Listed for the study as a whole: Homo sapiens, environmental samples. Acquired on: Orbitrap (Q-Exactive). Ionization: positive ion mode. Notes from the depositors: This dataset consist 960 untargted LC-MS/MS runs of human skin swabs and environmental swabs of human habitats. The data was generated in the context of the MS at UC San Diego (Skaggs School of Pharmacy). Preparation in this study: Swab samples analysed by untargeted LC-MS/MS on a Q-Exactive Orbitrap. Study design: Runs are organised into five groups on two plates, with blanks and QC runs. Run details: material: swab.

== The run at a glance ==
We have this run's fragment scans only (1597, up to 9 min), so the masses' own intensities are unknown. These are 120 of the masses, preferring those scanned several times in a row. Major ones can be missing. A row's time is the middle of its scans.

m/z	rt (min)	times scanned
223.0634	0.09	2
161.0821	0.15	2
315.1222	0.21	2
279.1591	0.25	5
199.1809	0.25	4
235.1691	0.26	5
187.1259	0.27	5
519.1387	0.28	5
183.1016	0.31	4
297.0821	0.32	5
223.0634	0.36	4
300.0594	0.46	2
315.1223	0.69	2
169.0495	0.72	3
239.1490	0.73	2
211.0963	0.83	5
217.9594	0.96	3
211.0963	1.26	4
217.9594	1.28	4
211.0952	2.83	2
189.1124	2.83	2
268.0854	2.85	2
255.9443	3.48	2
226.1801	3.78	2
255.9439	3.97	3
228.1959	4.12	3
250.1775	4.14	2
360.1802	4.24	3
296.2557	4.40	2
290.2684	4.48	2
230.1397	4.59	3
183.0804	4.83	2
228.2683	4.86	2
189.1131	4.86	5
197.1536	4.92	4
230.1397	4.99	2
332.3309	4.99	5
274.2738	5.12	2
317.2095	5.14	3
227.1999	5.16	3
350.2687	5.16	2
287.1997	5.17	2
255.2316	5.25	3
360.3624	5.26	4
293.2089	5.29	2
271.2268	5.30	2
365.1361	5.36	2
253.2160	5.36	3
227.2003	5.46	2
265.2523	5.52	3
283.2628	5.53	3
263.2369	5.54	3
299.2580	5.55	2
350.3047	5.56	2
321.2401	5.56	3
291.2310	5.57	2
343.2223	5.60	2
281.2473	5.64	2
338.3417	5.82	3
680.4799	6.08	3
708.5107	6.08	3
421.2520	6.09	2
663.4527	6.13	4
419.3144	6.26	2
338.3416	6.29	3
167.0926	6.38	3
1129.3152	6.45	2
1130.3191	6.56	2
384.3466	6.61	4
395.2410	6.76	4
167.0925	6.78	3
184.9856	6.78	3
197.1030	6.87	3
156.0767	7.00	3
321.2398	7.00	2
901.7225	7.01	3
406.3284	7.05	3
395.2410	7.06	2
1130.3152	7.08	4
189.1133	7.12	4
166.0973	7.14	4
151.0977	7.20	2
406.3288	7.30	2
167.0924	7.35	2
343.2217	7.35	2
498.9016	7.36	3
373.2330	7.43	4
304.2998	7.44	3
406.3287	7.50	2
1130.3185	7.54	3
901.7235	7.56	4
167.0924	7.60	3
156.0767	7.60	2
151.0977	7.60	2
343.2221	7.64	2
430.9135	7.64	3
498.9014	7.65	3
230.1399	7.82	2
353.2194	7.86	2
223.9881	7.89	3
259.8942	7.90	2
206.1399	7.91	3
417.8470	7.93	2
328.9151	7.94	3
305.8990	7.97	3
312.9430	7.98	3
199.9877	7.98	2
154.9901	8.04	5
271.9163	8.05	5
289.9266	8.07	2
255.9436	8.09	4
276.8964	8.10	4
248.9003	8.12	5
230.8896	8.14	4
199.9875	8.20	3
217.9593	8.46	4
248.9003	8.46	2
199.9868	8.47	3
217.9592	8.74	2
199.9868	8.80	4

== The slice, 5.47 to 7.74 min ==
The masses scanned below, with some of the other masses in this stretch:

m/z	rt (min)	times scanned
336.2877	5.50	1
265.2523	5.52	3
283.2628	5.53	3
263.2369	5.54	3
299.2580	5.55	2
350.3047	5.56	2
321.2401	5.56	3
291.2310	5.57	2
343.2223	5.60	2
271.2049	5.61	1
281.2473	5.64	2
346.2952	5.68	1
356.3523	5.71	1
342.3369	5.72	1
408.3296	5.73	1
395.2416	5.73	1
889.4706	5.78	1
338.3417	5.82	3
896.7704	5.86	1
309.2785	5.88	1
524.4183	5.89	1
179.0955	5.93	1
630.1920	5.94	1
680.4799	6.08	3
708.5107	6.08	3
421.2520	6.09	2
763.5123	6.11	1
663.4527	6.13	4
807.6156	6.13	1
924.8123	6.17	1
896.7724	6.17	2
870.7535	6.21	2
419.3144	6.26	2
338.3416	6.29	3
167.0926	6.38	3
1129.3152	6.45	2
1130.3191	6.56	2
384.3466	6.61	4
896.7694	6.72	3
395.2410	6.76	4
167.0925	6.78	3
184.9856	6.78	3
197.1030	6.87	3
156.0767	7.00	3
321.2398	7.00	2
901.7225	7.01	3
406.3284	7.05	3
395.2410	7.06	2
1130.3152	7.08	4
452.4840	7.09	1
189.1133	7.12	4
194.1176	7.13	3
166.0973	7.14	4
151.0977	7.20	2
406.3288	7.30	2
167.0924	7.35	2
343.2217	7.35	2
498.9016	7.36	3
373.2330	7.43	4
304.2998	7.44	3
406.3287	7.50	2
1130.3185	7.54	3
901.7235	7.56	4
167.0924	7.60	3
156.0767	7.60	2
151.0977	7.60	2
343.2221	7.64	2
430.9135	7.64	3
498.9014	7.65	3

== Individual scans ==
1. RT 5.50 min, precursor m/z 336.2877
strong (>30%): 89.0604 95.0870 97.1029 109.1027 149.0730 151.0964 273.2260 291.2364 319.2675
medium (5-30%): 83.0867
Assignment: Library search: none. No formula scored well. Small ions: 89.0604 C4H9O2+. Possible markers: 89.0604 (polyethylene glycol unit).

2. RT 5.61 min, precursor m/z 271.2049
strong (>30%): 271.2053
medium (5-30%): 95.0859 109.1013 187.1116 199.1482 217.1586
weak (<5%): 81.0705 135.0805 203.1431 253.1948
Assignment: Ion formula probably C19H27O+.
Peaks: m/z 271.2053 C19H27O+ (precursor); m/z 253.1948 C19H25+; m/z 217.1586 C15H21O+; m/z 203.1431 C14H19O+; m/z 199.1482 C15H19+; m/z 187.1116 C13H15O+; m/z 135.0805 C9H11O+; m/z 109.1013 C8H13+; m/z 95.0859 C7H11+; m/z 81.0705 C6H9+

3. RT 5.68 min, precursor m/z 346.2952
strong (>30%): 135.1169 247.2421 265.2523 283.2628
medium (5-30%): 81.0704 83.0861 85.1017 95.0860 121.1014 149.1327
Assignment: Likely formula C19H36O4 ([M+NH4]+, ion C19H40NO4+). Class: Fatty Acyls.
Peaks: m/z 283.2628 C18H35O2+; m/z 265.2523 C18H33O+; m/z 247.2421 C18H31+; m/z 149.1327 C11H17+; m/z 135.1169 C10H15+; m/z 121.1014 C9H13+; m/z 95.0860 C7H11+; m/z 85.1017 C6H13+; m/z 83.0861 C6H11+; m/z 81.0704 C6H9+

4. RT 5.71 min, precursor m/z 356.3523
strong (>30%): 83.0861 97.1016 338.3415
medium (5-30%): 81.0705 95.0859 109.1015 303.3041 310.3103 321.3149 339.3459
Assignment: Ion formula C22H46NO2+; adduct and structure open. Class: Fatty Acyls.
Peaks: m/z 338.3415 C22H44NO+; m/z 321.3149 C22H41O+; m/z 310.3103 C20H40NO+; m/z 303.3041 C22H39+; m/z 109.1015 C8H13+; m/z 97.1016 C7H13+; m/z 95.0859 C7H11+; m/z 83.0861 C6H11+; m/z 81.0705 C6H9+

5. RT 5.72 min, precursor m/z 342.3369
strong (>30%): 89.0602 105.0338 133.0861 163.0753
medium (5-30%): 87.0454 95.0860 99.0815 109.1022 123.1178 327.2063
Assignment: Ion formula probably C21H44NO2+.

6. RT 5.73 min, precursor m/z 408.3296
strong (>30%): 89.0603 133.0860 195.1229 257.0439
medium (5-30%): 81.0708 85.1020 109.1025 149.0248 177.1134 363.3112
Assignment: [M+NH4]+ of C21H42O6; a weak lead is 2-[2-[2-(2-dodecoxyethoxy)ethoxy]ethoxy]ethyl formate, CCCCCCCCCCCCOCCOCCOCCOCCOC=O or something close to it.
Peaks: m/z 363.3112 C20H43O5+; m/z 195.1229 C8H19O5+; m/z 109.1025 C8H13+; m/z 85.1020 C6H13+; m/z 81.0708 C6H9+

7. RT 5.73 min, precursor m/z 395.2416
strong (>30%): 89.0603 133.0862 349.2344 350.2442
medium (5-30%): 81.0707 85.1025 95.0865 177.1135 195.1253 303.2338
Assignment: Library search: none. No formula scored well. Small ions: 133.0862 C6H13O3+, 95.0865 C7H11+, 89.0603 C4H9O2+, 81.0707 C6H9+. Possible markers: 133.0862 (polyethylene glycol unit), 89.0603 (polyethylene glycol unit).

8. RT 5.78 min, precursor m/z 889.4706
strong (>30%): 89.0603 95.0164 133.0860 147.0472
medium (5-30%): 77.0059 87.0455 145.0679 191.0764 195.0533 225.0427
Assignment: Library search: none. No formula scored well. Small ions: 89.0603 C4H9O2+. Possible markers: 89.0603 (polyethylene glycol unit).

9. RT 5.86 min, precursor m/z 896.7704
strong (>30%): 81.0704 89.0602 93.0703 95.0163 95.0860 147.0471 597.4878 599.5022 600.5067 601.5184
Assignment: Ion formula C57H102NO6+; adduct and structure open. Class: Glycerolipids.
Peaks: m/z 601.5184 C39H69O4+; m/z 597.4878 C39H65O4+; m/z 95.0860 C7H11+; m/z 93.0703 C7H9+; m/z 81.0704 C6H9+

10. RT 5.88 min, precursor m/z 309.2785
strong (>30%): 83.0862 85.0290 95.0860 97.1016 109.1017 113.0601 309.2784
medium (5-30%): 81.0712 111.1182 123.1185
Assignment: Ion formula C20H37O2+; adduct and structure open.
Peaks: m/z 309.2784 C20H37O2+ (precursor); m/z 113.0601 C6H9O2+; m/z 109.1017 C8H13+; m/z 97.1016 C7H13+; m/z 95.0860 C7H11+; m/z 85.0290 C4H5O2+; m/z 83.0862 C6H11+

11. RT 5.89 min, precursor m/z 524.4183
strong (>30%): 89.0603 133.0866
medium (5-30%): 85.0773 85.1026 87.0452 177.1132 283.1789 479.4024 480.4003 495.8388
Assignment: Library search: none. No formula scored well. Small ions: 133.0866 C6H13O3+, 89.0603 C4H9O2+. Possible markers: 133.0866 (polyethylene glycol unit), 89.0603 (polyethylene glycol unit).

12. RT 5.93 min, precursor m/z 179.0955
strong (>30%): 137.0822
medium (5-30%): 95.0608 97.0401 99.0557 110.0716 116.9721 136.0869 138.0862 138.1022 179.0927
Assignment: Likely formula C8H10N4O ([M+H]+, ion C8H11N4O+).
Peaks: m/z 179.0927 C8H11N4O+ (precursor); m/z 137.0822 C6H9N4+; m/z 136.0869 C7H10N3+; m/z 110.0716 C5H8N3+; m/z 99.0557 C4H7N2O+; m/z 97.0401 C4H5N2O+; m/z 95.0608 C5H7N2+

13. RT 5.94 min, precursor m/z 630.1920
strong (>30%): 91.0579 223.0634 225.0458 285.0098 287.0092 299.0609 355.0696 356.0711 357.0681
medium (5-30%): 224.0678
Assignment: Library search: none. No formula scored well.

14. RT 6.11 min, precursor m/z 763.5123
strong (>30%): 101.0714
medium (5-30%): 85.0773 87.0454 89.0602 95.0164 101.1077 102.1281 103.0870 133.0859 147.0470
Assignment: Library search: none. No formula scored well. Small ions: 103.0870 C4H11N2O+, 102.1281 C6H16N+, 101.1077 C5H13N2+, 101.0714 C4H9N2O+, 89.0602 C4H9O2+. Possible markers: 89.0602 (polyethylene glycol unit).

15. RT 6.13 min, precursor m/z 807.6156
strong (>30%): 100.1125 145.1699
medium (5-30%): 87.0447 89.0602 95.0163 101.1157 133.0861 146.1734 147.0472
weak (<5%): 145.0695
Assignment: Ion formula probably C42H88NaO12+. Another ion of the same compound would help confirm this. Much of the strong signal is not assigned to this ion.

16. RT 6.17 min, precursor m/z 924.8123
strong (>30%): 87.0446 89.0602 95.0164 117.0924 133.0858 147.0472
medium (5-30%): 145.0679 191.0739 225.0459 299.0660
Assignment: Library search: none. No formula scored well. Small ions: 89.0602 C4H9O2+, 87.0446 C4H7O2+. Possible markers: 89.0602 (polyethylene glycol unit).

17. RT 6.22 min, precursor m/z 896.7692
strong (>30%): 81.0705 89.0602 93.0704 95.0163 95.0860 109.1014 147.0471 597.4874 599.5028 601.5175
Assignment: Level 3: TG 54:6 | C57H98O6 | [M+NH4]+.
Peaks: m/z 599.5028 C39H67O4+; m/z 597.4874 C39H65O4+; m/z 109.1014 C8H13+; m/z 95.0860 C7H11+; m/z 93.0704 C7H9+; m/z 81.0705 C6H9+

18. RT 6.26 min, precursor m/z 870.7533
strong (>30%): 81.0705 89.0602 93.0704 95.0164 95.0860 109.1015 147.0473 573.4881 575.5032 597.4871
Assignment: Ion formula probably C55H100NO6+.
Peaks: m/z 597.4871 C39H65O4+; m/z 575.5032 C37H67O4+; m/z 573.4881 C37H65O4+; m/z 109.1015 C8H13+; m/z 95.0860 C7H11+; m/z 93.0704 C7H9+; m/z 81.0705 C6H9+

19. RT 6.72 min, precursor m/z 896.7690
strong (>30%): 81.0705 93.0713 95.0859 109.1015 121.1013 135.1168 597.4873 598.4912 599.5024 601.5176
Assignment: Lipid: TG 54:6 (C57H98O6, [M+NH4]+).
Peaks: m/z 599.5024 C39H67O4+; m/z 597.4873 C39H65O4+; m/z 135.1168 C10H15+; m/z 121.1013 C9H13+; m/z 109.1015 C8H13+; m/z 95.0859 C7H11+; m/z 81.0705 C6H9+

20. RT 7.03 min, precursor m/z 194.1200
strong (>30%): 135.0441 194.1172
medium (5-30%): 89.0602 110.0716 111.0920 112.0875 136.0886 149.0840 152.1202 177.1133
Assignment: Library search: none. No formula scored well. Small ions: 89.0602 C4H9O2+. Possible markers: 89.0602 (polyethylene glycol unit).

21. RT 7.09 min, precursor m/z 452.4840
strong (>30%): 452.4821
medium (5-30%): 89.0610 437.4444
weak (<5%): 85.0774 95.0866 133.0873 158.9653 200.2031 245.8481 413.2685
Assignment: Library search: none. No formula scored well.

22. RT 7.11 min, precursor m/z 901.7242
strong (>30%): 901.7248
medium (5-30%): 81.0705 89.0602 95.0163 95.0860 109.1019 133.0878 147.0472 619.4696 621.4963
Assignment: Ion formula C57H98NaO6+; adduct and structure open. This scan alone may not settle the call.

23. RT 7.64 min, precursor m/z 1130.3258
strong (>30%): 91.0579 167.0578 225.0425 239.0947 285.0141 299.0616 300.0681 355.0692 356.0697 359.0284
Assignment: Likely siloxane background ion.

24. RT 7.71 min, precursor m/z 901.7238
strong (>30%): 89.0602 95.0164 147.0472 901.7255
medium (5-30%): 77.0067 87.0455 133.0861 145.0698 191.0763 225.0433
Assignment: Ion formula C57H98NaO6+; adduct and structure open. This scan alone may not settle the call.

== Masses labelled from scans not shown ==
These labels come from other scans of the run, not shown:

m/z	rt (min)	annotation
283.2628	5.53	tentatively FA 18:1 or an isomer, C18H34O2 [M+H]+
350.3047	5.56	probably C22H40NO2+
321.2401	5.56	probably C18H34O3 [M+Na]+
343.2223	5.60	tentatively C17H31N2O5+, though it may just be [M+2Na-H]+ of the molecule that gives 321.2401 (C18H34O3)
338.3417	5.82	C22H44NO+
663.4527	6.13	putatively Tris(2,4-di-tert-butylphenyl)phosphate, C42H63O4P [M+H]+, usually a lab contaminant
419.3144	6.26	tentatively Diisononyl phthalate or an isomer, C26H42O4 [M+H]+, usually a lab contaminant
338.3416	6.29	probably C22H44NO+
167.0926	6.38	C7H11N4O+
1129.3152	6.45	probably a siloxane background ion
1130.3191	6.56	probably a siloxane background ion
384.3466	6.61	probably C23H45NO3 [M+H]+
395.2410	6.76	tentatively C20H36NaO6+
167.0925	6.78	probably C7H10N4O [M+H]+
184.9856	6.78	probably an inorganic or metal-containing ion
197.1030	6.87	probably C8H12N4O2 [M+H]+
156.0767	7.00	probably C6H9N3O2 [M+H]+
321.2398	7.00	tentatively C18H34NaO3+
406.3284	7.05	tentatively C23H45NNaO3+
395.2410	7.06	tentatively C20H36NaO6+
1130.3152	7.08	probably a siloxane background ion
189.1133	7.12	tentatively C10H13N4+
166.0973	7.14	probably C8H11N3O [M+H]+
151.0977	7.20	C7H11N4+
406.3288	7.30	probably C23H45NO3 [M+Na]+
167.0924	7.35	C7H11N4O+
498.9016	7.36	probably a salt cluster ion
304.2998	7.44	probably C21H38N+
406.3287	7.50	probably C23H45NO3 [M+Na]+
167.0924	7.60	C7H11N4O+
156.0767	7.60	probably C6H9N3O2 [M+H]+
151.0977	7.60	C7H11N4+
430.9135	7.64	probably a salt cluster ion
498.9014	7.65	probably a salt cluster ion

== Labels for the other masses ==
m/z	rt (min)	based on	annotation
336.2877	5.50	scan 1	no label
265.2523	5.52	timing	probably [M+H-H2O]+ of the molecule that gives 283.2628 (tentatively FA 18:1 or an isomer)
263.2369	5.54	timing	probably [M+H-2H2O]+ of the molecule that gives 321.2401 (C18H34O3)
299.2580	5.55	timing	probably [M+H]+ of the molecule that gives 321.2401 (C18H34O3)
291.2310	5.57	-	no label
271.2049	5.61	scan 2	tentatively C19H27O+
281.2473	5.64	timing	probably [M+H-H2O]+ of the molecule that gives 321.2401 (C18H34O3)
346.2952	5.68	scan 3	probably C19H36O4 [M+NH4]+
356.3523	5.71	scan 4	C22H46NO2+
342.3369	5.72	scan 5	tentatively C21H44NO2+
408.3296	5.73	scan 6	tentatively 2-[2-[2-(2-dodecoxyethoxy)ethoxy]ethoxy]ethyl formate or an isomer, C21H42O6 [M+NH4]+, usually a lab contaminant
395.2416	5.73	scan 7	no label
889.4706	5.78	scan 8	no label
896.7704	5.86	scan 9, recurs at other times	C57H102NO6+ (perhaps background, or a peak's tail)
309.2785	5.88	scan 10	C20H37O2+
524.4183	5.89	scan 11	no label
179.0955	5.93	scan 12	probably C8H10N4O [M+H]+
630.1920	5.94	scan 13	no label
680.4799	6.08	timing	probably [M+NH4]+ of the molecule that gives 663.4527 (putatively Tris(2,4-di-tert-butylphenyl)phosphate), usually a lab contaminant
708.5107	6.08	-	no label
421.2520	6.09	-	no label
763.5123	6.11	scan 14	no label
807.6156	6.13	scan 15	tentatively C42H88NaO12+ (the spectrum may be mixed)
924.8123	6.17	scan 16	no label
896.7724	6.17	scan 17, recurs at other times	TG 54:6, C57H98O6 [M+NH4]+ (perhaps background, or a peak's tail)
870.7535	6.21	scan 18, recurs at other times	tentatively C55H100NO6+ (perhaps background, or a peak's tail)
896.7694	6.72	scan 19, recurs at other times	TG 54:6, C57H98O6 [M+NH4]+ (perhaps background, or a peak's tail)
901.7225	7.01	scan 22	probably C57H98NaO6+
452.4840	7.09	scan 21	no label
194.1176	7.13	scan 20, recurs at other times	no label (perhaps background, or a peak's tail)
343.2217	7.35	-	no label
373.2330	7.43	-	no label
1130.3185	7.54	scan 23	probably a siloxane background ion
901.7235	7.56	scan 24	probably C57H98NaO6+
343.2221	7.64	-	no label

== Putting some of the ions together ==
- At 5.53 min, 2 masses probably come from one molecule, tentatively FA 18:1 or an isomer (C18H34O2): 283.2628 [M+H]+ and 265.2523 [M+H-H2O]+.
- At 5.56 min, 4 masses probably come from one molecule, C18H34O3: 321.2401 [M+Na]+, 299.2580 [M+H]+, 281.2473 [M+H-H2O]+ and 263.2369 [M+H-2H2O]+.
- At 6.13 min, 2 masses probably come from one molecule, putatively Tris(2,4-di-tert-butylphenyl)phosphate (C42H63O4P), usually a lab contaminant: 663.4527 [M+H]+ and 680.4799 [M+NH4]+.